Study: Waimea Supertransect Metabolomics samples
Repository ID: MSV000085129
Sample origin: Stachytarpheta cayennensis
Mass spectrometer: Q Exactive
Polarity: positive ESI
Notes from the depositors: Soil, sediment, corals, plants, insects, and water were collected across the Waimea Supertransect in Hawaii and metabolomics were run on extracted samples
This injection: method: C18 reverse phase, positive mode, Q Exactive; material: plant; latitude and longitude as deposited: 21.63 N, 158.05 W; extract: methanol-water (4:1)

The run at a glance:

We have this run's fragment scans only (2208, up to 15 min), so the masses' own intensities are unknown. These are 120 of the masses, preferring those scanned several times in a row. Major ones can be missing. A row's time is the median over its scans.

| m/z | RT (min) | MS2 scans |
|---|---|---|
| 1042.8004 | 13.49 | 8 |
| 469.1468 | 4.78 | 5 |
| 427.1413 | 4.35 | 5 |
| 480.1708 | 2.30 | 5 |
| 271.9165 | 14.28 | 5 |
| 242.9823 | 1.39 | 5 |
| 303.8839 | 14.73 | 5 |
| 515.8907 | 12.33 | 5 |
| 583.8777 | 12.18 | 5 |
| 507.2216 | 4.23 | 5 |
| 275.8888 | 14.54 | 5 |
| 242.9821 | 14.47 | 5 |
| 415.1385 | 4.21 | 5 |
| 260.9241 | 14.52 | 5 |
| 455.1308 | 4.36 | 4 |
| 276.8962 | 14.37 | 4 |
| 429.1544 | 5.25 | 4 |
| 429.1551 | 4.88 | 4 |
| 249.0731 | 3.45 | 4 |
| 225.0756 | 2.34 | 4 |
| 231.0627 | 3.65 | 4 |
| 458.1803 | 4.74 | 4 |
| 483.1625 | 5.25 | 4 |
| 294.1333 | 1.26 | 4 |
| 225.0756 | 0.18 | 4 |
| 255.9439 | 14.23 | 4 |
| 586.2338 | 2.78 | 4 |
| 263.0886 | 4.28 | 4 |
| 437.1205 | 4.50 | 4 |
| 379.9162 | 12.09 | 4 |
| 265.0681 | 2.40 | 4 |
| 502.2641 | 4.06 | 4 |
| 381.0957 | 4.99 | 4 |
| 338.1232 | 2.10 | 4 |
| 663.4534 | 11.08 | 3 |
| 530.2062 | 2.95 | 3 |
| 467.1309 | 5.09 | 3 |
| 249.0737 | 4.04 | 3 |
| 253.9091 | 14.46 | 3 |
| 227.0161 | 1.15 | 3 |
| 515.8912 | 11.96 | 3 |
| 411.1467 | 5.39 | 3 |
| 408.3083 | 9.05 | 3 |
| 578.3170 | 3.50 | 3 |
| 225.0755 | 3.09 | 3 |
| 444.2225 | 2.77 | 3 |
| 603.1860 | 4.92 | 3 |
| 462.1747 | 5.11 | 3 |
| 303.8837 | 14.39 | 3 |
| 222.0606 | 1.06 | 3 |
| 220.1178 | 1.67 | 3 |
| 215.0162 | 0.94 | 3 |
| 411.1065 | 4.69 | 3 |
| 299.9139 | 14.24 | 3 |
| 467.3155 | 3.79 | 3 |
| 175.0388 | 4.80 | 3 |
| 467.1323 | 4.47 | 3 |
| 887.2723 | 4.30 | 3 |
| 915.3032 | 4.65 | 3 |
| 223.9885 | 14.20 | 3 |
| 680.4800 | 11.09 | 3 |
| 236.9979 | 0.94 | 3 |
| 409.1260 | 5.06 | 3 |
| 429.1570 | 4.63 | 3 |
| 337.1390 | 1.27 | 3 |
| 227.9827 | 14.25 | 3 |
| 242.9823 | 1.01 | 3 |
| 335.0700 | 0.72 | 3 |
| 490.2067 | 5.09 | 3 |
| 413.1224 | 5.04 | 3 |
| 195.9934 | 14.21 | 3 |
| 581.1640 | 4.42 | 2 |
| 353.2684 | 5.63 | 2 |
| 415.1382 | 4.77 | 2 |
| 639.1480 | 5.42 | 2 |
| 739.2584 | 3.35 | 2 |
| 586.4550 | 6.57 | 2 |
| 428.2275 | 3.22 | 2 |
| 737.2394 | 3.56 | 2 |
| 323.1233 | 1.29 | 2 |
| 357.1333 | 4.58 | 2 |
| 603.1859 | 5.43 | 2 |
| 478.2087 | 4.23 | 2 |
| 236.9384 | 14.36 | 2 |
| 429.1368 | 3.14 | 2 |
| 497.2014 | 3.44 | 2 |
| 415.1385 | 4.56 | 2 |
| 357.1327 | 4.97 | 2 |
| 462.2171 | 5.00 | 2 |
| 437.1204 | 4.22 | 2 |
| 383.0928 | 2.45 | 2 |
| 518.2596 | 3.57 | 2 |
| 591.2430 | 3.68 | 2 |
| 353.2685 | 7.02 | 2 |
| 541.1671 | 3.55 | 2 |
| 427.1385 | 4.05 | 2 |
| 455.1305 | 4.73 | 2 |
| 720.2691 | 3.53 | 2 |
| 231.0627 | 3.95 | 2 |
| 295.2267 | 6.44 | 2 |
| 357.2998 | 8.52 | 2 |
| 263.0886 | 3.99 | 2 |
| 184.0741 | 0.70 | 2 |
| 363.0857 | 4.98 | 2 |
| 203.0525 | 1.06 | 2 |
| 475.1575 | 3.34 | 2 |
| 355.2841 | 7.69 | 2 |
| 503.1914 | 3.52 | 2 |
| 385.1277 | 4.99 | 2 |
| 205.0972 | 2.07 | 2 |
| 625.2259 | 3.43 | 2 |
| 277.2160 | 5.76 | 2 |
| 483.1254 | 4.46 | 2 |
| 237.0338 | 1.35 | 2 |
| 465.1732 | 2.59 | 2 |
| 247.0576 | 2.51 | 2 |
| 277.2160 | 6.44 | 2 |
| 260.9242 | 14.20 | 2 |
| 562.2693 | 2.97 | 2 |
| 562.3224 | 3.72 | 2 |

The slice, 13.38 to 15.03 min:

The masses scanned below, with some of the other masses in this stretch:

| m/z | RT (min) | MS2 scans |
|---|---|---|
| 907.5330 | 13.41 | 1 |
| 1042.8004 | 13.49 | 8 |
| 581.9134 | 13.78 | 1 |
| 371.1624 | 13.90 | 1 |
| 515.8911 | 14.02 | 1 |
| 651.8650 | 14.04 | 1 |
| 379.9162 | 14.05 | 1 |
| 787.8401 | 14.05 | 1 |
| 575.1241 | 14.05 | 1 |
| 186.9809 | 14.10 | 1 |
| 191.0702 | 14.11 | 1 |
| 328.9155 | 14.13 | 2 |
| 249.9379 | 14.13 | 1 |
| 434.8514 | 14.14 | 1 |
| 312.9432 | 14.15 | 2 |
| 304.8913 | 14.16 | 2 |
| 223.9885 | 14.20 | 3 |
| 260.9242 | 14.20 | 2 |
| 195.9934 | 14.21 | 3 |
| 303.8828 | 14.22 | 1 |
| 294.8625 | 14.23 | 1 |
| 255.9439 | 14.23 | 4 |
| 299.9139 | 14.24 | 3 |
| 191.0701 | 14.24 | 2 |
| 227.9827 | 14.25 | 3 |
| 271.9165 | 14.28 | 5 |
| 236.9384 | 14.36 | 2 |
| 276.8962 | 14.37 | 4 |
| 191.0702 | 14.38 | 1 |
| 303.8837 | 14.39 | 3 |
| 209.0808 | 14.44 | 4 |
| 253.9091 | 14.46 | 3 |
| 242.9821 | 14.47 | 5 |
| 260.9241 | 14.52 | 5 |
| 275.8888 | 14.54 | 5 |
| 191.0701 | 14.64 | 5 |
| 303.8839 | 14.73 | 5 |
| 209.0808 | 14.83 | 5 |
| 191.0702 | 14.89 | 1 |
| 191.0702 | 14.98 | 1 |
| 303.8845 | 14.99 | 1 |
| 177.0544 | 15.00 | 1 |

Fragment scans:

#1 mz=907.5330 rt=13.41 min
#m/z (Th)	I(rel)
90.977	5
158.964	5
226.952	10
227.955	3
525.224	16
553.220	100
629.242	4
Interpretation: Best ion formula, uncertain: C55H72N4NaO6+.
Assigned peaks: 553.220 C33H30N4NaO3+

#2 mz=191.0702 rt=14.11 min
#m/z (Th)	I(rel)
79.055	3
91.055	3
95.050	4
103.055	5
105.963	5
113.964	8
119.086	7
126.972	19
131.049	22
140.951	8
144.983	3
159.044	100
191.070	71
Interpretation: Ion formula C11H11O3+; adduct and structure open.
Assigned peaks: 103.055 C8H7+ (loss of C3H4O3); 119.086 C9H11+ (loss of C2O3); 131.049 C9H7O+ (loss of C2H4O2); 159.044 C10H7O2+ (loss of CH4O); 191.070 precursor

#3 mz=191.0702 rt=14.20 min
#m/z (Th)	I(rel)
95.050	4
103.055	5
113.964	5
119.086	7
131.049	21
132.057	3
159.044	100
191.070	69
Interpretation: Ion formula C11H11O3+; adduct and structure open.
Assigned peaks: 95.050 C6H7O+ (loss of C5H4O2); 103.055 C8H7+ (loss of C3H4O3); 119.086 C9H11+ (loss of C2O3); 131.049 C9H7O+ (loss of C2H4O2); 159.044 C10H7O2+ (loss of CH4O); 191.070 precursor

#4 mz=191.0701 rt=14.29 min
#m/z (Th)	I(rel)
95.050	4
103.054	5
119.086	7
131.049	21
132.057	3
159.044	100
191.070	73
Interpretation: Level 3: related to the [M+H-H2O]+ ion of Sinapyl alcohol, COc1cc(C=CCO)cc(OC)c1O, with -H2 (-2.0157 Da). That gives C11H11O3+. Treat the relationship as a lead only.
Assigned peaks: 95.050 C6H7O+ (loss of C5H4O2); 103.054 C8H7+ (loss of C3H4O3); 119.086 C9H11+ (loss of C2O3); 131.049 C9H7O+ (loss of C2H4O2); 159.044 C10H7O2+ (loss of CH4O); 191.070 precursor

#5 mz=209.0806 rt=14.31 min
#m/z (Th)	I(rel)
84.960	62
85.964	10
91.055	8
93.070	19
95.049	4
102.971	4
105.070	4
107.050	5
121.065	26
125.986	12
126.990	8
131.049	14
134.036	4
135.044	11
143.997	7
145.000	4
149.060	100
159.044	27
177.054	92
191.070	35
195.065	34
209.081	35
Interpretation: Ion formula C11H13O4+; adduct and structure open.
Assigned peaks: 91.055 C7H7+; 93.070 C7H9+; 107.050 C7H7O+; 121.065 C8H9O+ (loss of C3H4O3); 131.049 C9H7O+ (loss of C2H6O3); 135.044 C8H7O2+ (loss of C3H6O2); 149.060 C9H9O2+ (loss of C2H4O2); 159.044 C10H7O2+; 177.054 C10H9O3+ (loss of CH4O); 191.070 C11H11O3+ (loss of H2O); 195.065 C10H11O4+ (loss of CH2); 209.081 precursor

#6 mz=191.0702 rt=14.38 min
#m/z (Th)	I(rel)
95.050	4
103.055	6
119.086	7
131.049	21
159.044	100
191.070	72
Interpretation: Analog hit: Sinapyl alcohol | COc1cc(C=CCO)cc(OC)c1O | [M+H-H2O]+ | delta -2.0157 | -H2. Ion formula C11H11O3+. Treat the relationship as a lead only.
Assigned peaks: 95.050 C6H7O+ (loss of C5H4O2); 103.055 C8H7+ (loss of C3H4O3); 119.086 C9H11+ (loss of C2O3); 131.049 C9H7O+ (loss of C2H4O2); 159.044 C10H7O2+ (loss of CH4O); 191.070 precursor

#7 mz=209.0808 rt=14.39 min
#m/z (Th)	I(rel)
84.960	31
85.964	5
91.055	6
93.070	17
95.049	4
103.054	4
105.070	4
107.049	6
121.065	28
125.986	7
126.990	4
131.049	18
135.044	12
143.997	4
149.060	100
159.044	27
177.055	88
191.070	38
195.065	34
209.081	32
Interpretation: Ion formula C11H13O4+; adduct and structure open.
Assigned peaks: 91.055 C7H7+; 93.070 C7H9+; 107.049 C7H7O+; 121.065 C8H9O+ (loss of C3H4O3); 131.049 C9H7O+ (loss of C2H6O3); 135.044 C8H7O2+ (loss of C3H6O2); 149.060 C9H9O2+ (loss of C2H4O2); 159.044 C10H7O2+; 177.055 C10H9O3+ (loss of CH4O); 191.070 C11H11O3+ (loss of H2O); 195.065 C10H11O4+ (loss of CH2); 209.081 precursor

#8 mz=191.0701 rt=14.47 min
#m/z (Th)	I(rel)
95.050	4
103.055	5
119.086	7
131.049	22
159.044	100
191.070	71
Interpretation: Level 3: related to the [M+H-H2O]+ ion of Sinapyl alcohol, COc1cc(C=CCO)cc(OC)c1O, with -H2 (-2.0157 Da). That gives C11H11O3+. The scaffold is a hypothesis.
Assigned peaks: 95.050 C6H7O+ (loss of C5H4O2); 103.055 C8H7+ (loss of C3H4O3); 119.086 C9H11+ (loss of C2O3); 131.049 C9H7O+ (loss of C2H4O2); 159.044 C10H7O2+ (loss of CH4O); 191.070 precursor

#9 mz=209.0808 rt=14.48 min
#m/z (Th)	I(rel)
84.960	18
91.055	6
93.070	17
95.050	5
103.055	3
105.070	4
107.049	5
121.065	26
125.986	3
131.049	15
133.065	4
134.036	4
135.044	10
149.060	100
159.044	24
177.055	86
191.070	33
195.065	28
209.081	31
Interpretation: Ion formula C11H13O4+; adduct and structure open.
Assigned peaks: 91.055 C7H7+; 93.070 C7H9+; 95.050 C6H7O+; 107.049 C7H7O+; 121.065 C8H9O+ (loss of C3H4O3); 131.049 C9H7O+ (loss of C2H6O3); 135.044 C8H7O2+ (loss of C3H6O2); 149.060 C9H9O2+ (loss of C2H4O2); 159.044 C10H7O2+; 177.055 C10H9O3+ (loss of CH4O); 191.070 C11H11O3+ (loss of H2O); 195.065 C10H11O4+ (loss of CH2); 209.081 precursor

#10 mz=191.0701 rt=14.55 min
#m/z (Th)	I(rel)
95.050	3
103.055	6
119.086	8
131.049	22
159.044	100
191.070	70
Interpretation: Level 3: related to the [M+H-H2O]+ ion of Sinapyl alcohol, COc1cc(C=CCO)cc(OC)c1O, with -H2 (-2.0157 Da). That gives C11H11O3+. The scaffold is a hypothesis.
Assigned peaks: 95.050 C6H7O+ (loss of C5H4O2); 103.055 C8H7+ (loss of C3H4O3); 119.086 C9H11+ (loss of C2O3); 131.049 C9H7O+ (loss of C2H4O2); 159.044 C10H7O2+ (loss of CH4O); 191.070 precursor

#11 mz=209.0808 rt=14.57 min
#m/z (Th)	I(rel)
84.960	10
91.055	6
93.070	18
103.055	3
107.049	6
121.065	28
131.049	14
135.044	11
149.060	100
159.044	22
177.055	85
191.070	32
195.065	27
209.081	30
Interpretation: Ion formula C11H13O4+; adduct and structure open.
Assigned peaks: 91.055 C7H7+; 93.070 C7H9+; 107.049 C7H7O+; 121.065 C8H9O+ (loss of C3H4O3); 131.049 C9H7O+ (loss of C2H6O3); 135.044 C8H7O2+ (loss of C3H6O2); 149.060 C9H9O2+ (loss of C2H4O2); 159.044 C10H7O2+; 177.055 C10H9O3+ (loss of CH4O); 191.070 C11H11O3+ (loss of H2O); 195.065 C10H11O4+ (loss of CH2); 209.081 precursor

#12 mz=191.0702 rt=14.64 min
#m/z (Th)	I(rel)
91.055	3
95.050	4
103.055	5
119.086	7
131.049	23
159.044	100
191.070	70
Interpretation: Ion formula C11H11O3+; adduct and structure open.
Assigned peaks: 103.055 C8H7+ (loss of C3H4O3); 119.086 C9H11+ (loss of C2O3); 131.049 C9H7O+ (loss of C2H4O2); 159.044 C10H7O2+ (loss of CH4O); 191.070 precursor

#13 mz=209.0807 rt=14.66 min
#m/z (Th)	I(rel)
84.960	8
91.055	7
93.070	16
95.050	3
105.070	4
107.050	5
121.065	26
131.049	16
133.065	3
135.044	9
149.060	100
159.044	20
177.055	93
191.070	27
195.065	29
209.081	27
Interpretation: Ion formula C11H13O4+; adduct and structure open.
Assigned peaks: 91.055 C7H7+; 93.070 C7H9+; 107.050 C7H7O+; 121.065 C8H9O+ (loss of C3H4O3); 131.049 C9H7O+ (loss of C2H6O3); 135.044 C8H7O2+ (loss of C3H6O2); 149.060 C9H9O2+ (loss of C2H4O2); 159.044 C10H7O2+; 177.055 C10H9O3+ (loss of CH4O); 191.070 C11H11O3+ (loss of H2O); 195.065 C10H11O4+ (loss of CH2); 209.081 precursor

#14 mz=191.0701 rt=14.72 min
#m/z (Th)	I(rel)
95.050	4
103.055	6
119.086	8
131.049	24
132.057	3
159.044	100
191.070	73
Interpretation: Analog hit: Sinapyl alcohol | COc1cc(C=CCO)cc(OC)c1O | [M+H-H2O]+ | delta -2.0157 | -H2. That gives C11H11O3+. The link is tentative.
Assigned peaks: 95.050 C6H7O+ (loss of C5H4O2); 103.055 C8H7+ (loss of C3H4O3); 119.086 C9H11+ (loss of C2O3); 131.049 C9H7O+ (loss of C2H4O2); 159.044 C10H7O2+ (loss of CH4O); 191.070 precursor

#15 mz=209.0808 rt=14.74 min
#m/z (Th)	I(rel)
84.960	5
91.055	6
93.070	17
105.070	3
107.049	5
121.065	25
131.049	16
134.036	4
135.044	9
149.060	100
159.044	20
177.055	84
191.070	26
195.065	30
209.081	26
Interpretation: Ion formula C11H13O4+; adduct and structure open.
Assigned peaks: 91.055 C7H7+; 93.070 C7H9+; 107.049 C7H7O+; 121.065 C8H9O+ (loss of C3H4O3); 131.049 C9H7O+ (loss of C2H6O3); 135.044 C8H7O2+ (loss of C3H6O2); 149.060 C9H9O2+ (loss of C2H4O2); 159.044 C10H7O2+; 177.055 C10H9O3+ (loss of CH4O); 191.070 C11H11O3+ (loss of H2O); 195.065 C10H11O4+ (loss of CH2); 209.081 precursor

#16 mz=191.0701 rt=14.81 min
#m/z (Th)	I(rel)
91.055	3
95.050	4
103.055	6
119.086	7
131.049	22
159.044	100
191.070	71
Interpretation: Level 3: related to the [M+H-H2O]+ ion of Sinapyl alcohol, COc1cc(C=CCO)cc(OC)c1O, with -H2 (-2.0157 Da). Ion formula C11H11O3+. The link is tentative.
Assigned peaks: 91.055 C7H7+; 95.050 C6H7O+ (loss of C5H4O2); 103.055 C8H7+ (loss of C3H4O3); 119.086 C9H11+ (loss of C2O3); 131.049 C9H7O+ (loss of C2H4O2); 159.044 C10H7O2+ (loss of CH4O); 191.070 precursor

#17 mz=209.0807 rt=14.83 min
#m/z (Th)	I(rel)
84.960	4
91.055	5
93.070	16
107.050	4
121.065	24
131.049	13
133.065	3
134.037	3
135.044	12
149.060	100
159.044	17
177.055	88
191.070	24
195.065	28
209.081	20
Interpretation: Ion formula C11H13O4+; adduct and structure open.
Assigned peaks: 91.055 C7H7+; 93.070 C7H9+; 107.050 C7H7O+; 121.065 C8H9O+ (loss of C3H4O3); 131.049 C9H7O+ (loss of C2H6O3); 135.044 C8H7O2+ (loss of C3H6O2); 149.060 C9H9O2+ (loss of C2H4O2); 159.044 C10H7O2+; 177.055 C10H9O3+ (loss of CH4O); 191.070 C11H11O3+ (loss of H2O); 195.065 C10H11O4+ (loss of CH2); 209.081 precursor

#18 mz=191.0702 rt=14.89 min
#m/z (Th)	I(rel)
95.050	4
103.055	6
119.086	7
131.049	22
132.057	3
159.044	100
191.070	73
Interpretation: Level 3: related to the [M+H-H2O]+ ion of Sinapyl alcohol, COc1cc(C=CCO)cc(OC)c1O, with -H2 (-2.0157 Da). Ion formula C11H11O3+. Treat the relationship as a lead only.
Assigned peaks: 95.050 C6H7O+ (loss of C5H4O2); 103.055 C8H7+ (loss of C3H4O3); 119.086 C9H11+ (loss of C2O3); 131.049 C9H7O+ (loss of C2H4O2); 159.044 C10H7O2+ (loss of CH4O); 191.070 precursor

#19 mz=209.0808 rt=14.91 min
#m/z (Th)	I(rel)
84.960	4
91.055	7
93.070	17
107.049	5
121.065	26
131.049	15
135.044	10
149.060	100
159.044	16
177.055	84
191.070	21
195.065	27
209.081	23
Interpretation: Ion formula C11H13O4+; adduct and structure open.
Assigned peaks: 91.055 C7H7+; 93.070 C7H9+; 107.049 C7H7O+; 121.065 C8H9O+ (loss of C3H4O3); 131.049 C9H7O+ (loss of C2H6O3); 135.044 C8H7O2+ (loss of C3H6O2); 149.060 C9H9O2+ (loss of C2H4O2); 159.044 C10H7O2+; 177.055 C10H9O3+ (loss of CH4O); 191.070 C11H11O3+ (loss of H2O); 195.065 C10H11O4+ (loss of CH2); 209.081 precursor

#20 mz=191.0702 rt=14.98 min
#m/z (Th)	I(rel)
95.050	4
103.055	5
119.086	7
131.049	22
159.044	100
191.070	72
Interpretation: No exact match. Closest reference: Sinapyl alcohol, COc1cc(C=CCO)cc(OC)c1O ([M+H-H2O]+ 193.0859), shifted by -2.0157 (-H2). Ion formula C11H11O3+. The link is tentative.
Assigned peaks: 95.050 C6H7O+ (loss of C5H4O2); 103.055 C8H7+ (loss of C3H4O3); 119.086 C9H11+ (loss of C2O3); 131.049 C9H7O+ (loss of C2H4O2); 159.044 C10H7O2+ (loss of CH4O); 191.070 precursor

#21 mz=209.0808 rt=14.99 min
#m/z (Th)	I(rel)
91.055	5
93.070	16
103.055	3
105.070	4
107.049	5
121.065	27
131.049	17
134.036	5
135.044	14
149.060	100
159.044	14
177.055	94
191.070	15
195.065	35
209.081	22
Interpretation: Ion formula C11H13O4+; adduct and structure open.
Assigned peaks: 91.055 C7H7+; 93.070 C7H9+; 107.049 C7H7O+; 121.065 C8H9O+ (loss of C3H4O3); 131.049 C9H7O+ (loss of C2H6O3); 135.044 C8H7O2+ (loss of C3H6O2); 149.060 C9H9O2+ (loss of C2H4O2); 159.044 C10H7O2+; 177.055 C10H9O3+ (loss of CH4O); 191.070 C11H11O3+ (loss of H2O); 195.065 C10H11O4+ (loss of CH2); 209.081 precursor

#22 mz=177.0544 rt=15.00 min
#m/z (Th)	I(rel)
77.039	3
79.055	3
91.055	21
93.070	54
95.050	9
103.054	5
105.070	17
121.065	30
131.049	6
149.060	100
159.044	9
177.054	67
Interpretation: Ion formula C10H9O3+; adduct and structure open. Class: Benzofurans.
Assigned peaks: 91.055 C7H7+ (loss of C3H2O3); 93.070 C7H9+ (loss of C3O3); 95.050 C6H7O+ (loss of C4H2O2); 103.054 C8H7+ (loss of C2H2O3); 105.070 C8H9+ (loss of C2O3); 121.065 C8H9O+ (loss of C2O2); 131.049 C9H7O+ (loss of CH2O2); 149.060 C9H9O2+ (loss of CO); 159.044 C10H7O2+ (loss of H2O); 177.054 precursor

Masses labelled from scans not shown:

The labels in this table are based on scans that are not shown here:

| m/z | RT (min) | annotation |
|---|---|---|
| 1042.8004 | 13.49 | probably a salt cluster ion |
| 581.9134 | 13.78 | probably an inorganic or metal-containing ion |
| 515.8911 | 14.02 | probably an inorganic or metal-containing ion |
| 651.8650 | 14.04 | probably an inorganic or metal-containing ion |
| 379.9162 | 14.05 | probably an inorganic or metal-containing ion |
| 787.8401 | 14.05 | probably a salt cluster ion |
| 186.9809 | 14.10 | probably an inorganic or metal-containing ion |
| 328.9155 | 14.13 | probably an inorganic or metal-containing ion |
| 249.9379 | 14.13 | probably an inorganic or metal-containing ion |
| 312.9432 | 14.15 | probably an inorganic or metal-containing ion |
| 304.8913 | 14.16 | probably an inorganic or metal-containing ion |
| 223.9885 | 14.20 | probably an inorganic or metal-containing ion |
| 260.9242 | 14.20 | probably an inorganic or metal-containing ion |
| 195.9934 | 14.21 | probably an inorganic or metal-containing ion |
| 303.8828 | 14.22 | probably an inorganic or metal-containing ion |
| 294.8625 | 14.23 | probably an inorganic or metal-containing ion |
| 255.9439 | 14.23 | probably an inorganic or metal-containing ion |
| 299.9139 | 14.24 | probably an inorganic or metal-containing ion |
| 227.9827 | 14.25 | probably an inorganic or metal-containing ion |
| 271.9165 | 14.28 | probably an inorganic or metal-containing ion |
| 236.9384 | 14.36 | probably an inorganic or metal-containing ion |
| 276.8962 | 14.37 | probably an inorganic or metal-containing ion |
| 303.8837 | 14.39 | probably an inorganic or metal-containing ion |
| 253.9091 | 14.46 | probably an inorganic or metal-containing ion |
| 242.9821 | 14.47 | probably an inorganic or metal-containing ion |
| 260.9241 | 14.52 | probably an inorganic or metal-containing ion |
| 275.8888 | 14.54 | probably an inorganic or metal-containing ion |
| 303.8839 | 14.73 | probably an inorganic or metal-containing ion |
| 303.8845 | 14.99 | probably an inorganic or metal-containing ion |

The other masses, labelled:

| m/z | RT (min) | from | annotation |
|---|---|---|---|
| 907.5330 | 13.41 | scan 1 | tentatively C55H72N4NaO6+ |
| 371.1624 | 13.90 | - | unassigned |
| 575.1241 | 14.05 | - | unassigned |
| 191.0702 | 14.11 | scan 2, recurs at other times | C11H11O3+ (perhaps background, or a peak's tail) |
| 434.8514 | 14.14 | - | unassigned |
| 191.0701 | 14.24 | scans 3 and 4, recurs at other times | C11H11O3+ (perhaps background, or a peak's tail) |
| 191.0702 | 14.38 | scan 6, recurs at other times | C11H11O3+ (perhaps background, or a peak's tail) |
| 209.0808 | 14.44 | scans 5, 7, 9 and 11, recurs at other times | C11H13O4+ (perhaps background, or a peak's tail) |
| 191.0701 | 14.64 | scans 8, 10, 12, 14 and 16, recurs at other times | C11H11O3+ (perhaps background, or a peak's tail) |
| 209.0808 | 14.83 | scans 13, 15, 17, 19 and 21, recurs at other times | C11H13O4+ (perhaps background, or a peak's tail) |
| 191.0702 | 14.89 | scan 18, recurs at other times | C11H11O3+ (perhaps background, or a peak's tail) |
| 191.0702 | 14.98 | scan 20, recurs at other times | C11H11O3+ (perhaps background, or a peak's tail) |
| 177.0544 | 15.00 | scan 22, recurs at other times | C10H9O3+ (perhaps background, or a peak's tail) |